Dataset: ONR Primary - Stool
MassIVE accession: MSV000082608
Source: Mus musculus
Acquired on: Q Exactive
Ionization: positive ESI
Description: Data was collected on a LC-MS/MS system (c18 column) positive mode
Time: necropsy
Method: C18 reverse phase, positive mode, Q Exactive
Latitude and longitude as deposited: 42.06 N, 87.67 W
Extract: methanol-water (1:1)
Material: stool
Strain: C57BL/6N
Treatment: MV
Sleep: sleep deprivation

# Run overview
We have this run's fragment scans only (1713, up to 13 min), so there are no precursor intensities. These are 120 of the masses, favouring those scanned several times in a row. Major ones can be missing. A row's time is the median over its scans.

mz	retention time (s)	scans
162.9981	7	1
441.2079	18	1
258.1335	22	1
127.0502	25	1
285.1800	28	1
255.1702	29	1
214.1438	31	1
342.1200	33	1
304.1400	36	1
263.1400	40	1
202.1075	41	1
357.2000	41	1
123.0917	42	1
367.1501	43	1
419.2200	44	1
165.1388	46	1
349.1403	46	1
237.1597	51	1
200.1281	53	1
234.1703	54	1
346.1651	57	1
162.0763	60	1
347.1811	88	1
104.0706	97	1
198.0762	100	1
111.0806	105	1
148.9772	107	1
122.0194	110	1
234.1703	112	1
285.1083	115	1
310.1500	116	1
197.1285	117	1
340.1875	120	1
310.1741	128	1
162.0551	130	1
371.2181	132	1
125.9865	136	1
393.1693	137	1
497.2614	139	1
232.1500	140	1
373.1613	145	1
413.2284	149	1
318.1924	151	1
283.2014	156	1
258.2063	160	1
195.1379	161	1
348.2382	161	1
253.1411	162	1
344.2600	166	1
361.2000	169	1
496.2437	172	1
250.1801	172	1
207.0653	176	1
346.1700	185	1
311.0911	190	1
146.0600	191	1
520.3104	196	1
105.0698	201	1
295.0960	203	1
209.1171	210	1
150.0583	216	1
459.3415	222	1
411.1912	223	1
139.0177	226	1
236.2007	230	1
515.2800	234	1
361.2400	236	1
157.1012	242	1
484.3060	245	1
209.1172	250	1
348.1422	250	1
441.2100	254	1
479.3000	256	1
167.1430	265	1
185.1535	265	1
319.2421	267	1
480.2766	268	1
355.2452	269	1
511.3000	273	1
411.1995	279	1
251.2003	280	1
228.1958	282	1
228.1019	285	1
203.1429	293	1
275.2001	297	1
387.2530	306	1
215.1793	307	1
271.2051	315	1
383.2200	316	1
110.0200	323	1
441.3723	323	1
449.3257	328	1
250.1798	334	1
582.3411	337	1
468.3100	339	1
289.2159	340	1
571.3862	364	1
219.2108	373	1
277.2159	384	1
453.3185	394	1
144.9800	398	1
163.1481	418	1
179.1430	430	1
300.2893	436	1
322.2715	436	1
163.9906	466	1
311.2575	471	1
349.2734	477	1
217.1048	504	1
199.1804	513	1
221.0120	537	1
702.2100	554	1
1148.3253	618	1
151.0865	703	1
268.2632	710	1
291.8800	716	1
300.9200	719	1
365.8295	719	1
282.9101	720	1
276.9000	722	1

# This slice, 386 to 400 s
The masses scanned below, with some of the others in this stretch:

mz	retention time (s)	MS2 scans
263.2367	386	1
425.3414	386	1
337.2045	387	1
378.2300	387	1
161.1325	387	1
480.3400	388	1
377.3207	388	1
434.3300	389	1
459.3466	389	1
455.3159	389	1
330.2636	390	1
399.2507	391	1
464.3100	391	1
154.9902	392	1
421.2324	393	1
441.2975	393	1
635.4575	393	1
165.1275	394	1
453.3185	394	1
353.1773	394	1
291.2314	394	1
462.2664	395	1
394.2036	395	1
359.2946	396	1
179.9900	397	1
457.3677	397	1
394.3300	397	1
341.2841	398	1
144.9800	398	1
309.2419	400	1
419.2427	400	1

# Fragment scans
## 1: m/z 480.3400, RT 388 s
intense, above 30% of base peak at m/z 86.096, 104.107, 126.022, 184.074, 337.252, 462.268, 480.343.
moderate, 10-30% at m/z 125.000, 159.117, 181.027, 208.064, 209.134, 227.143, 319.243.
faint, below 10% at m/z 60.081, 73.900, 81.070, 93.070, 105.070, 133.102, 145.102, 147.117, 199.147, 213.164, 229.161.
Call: By mass alone: 159.117 C12H15+, 133.102 C10H13+, 104.107 C5H14NO+, 93.070 C7H9+, 86.096 C5H12N+.

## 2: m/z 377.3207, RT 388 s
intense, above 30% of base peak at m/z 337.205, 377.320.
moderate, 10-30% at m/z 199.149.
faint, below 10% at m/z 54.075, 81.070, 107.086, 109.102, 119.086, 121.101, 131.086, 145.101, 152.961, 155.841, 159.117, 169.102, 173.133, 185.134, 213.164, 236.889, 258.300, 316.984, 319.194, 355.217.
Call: Best ion formula, uncertain: C28H41+. This scan alone may not settle the call. Some main peaks are unassigned, so the spectrum may be mixed.

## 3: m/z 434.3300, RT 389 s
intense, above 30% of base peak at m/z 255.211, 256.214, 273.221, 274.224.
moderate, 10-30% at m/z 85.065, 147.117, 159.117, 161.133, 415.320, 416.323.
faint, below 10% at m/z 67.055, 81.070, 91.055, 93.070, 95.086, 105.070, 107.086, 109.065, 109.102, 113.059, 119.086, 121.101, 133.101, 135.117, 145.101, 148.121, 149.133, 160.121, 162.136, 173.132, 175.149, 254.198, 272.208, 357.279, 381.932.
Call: By mass alone: 161.133 C12H17+, 159.117 C12H15+, 147.117 C11H15+, 133.101 C10H13+, 85.065 C5H9O+.

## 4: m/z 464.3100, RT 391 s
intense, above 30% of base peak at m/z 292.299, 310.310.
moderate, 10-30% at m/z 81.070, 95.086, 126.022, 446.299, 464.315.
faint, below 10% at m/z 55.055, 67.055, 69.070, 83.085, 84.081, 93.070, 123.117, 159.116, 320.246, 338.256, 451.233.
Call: Precursor loses H2O to 446.299. By mass alone: 95.086 C7H11+, 93.070 C7H9+, 84.081 C5H10N+, 81.070 C6H9+, 67.055 C5H7+. Ranked ion formulas (unconfirmed): C25H42N3O5+ 0.17.

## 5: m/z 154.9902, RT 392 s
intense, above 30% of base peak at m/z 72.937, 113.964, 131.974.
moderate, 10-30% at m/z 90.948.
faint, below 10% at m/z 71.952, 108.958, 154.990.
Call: Likely inorganic or metal-containing ion.

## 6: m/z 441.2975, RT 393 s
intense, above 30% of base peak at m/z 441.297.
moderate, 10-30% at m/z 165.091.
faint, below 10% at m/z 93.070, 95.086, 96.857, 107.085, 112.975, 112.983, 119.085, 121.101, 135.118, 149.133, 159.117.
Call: Fragments: 165.091 C10H13O2+, 119.085 C9H11+, 107.085 C8H11+, 95.086 C7H11+. [M+Na]+ of C26H42O4; a weak lead is Maxacalcitol, C=C1C(=CC=C2CCCC3(C)C2CCC3C(C)OCCC(C)(C)O)CC(O)CC1O or something close to it.
Possible structures for C26H42O4 [M+Na]+ (probability): 0.33 Maxacalcitol, C=C1C(=CC=C2CCCC3(C)C2CCC3C(C)OCCC(C)(C)O)CC(O)CC1O; 0.04 C=C1C(=CC=C2CCCC3(C)C2CCC3C(C)COCC(C)(C)O)CC(O)CC1O; 0.63 other

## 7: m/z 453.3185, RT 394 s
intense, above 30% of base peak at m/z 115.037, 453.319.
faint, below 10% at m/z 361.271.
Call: Assigned ions: 361.271 C21H38NaO3+, 115.037 C3H8NaO3+. Ion C24H46NaO6+, likely [M+Na]+ of C24H46O6; structure open.

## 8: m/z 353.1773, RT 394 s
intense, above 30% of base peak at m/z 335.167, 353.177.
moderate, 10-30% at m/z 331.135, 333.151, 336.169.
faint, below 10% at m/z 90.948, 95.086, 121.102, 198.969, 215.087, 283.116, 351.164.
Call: Precursor loses H2O to 335.167. Ion formula C20H22FN4O+; adduct and structure open. This scan alone may not settle the call.

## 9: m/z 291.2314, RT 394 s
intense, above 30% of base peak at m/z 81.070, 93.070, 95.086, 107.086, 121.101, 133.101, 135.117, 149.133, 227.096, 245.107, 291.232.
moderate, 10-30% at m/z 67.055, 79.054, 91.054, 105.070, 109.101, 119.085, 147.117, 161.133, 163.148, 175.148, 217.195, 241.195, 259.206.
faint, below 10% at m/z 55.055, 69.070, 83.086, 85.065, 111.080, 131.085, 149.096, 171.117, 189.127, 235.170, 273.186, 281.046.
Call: Precursor loses CH4O to 259.206, C4H8 to 235.170. Assigned product ions: 121.101 C9H13+, 107.086 C8H11+, 93.070 C7H9+, 81.070 C6H9+. Ion formula C19H31O2+; adduct and structure open. Likely class: Fatty Acyls.

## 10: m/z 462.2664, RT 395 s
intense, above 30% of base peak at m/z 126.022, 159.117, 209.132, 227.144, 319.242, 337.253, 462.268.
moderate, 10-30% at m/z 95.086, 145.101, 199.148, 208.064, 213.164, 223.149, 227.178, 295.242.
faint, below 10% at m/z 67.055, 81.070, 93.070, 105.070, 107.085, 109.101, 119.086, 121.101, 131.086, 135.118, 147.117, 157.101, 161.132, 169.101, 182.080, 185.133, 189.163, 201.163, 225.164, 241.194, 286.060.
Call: Fragments: 337.253 C24H33O+, 126.022 C2H8NO3S+. Best ion formula, uncertain: C26H40NO4S+.

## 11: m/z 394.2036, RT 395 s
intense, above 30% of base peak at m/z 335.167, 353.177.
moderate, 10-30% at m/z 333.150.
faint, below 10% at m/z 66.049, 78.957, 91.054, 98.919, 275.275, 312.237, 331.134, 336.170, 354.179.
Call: Best ion formula, uncertain: C22H25FN5O+. This ion alone may not settle the call.

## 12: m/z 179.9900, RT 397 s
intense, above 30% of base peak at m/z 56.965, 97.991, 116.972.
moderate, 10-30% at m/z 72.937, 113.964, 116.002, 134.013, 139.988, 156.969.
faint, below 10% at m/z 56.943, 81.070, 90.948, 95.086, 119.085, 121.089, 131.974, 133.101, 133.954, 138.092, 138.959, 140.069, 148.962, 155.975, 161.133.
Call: Likely inorganic or metal-containing ion.

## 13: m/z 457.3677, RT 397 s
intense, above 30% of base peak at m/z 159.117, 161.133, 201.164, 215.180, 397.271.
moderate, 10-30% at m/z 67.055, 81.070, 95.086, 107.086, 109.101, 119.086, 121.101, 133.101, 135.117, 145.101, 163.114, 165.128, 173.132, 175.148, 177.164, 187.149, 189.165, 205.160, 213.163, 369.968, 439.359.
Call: Precursor loses H2O to 439.359. Fragments: 215.180 C16H23+, 201.164 C15H21+, 175.148 C13H19+, 161.133 C12H17+, 159.117 C12H15+, 95.086 C7H11+. Ion C30H49O3+, likely [M+H]+ of C30H48O3; structure open.

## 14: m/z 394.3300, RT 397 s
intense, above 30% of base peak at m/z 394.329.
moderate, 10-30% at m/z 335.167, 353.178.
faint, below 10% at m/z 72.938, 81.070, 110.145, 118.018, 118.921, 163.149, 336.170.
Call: By mass alone: 163.149 C12H19+, 81.070 C6H9+.

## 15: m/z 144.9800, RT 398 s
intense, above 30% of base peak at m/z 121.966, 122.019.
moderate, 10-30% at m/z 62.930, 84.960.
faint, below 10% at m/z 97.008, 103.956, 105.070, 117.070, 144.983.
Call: Likely inorganic or metal-containing ion.

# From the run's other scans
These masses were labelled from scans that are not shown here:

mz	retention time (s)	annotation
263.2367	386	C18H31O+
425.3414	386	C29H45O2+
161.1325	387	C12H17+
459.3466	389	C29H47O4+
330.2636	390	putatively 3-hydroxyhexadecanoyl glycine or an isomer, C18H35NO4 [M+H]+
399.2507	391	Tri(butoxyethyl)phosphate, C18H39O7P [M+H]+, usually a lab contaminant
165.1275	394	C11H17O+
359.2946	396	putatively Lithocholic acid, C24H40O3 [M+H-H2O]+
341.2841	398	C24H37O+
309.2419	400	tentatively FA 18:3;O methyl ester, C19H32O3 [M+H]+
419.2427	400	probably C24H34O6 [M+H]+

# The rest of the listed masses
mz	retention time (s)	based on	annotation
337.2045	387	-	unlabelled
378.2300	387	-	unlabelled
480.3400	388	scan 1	unlabelled
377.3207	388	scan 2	tentatively C28H41+ (the spectrum may be mixed)
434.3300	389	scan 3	unlabelled
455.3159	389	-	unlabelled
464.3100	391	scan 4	unlabelled
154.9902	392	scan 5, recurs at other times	probably an inorganic or metal-containing ion (perhaps background, or a peak's tail)
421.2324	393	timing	probably [M+Na]+ of the molecule that gives 399.2507 (Tri(butoxyethyl)phosphate), usually a lab contaminant
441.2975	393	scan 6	tentatively Maxacalcitol or an isomer, C26H42O4 [M+Na]+
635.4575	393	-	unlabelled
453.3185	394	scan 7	probably C24H46O6 [M+Na]+
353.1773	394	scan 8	probably C20H22FN4O+
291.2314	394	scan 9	C19H31O2+
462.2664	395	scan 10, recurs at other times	tentatively C26H40NO4S+ (perhaps background, or a peak's tail)
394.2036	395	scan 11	tentatively C22H25FN5O+
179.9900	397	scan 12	probably an inorganic or metal-containing ion
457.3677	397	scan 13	probably C30H48O3 [M+H]+
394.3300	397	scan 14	unlabelled
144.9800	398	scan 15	probably an inorganic or metal-containing ion

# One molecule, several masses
- At 391 s, 2 masses probably come from one molecule, Tri(butoxyethyl)phosphate (C18H39O7P), usually a lab contaminant: 399.2507 [M+H]+ and 421.2324 [M+Na]+.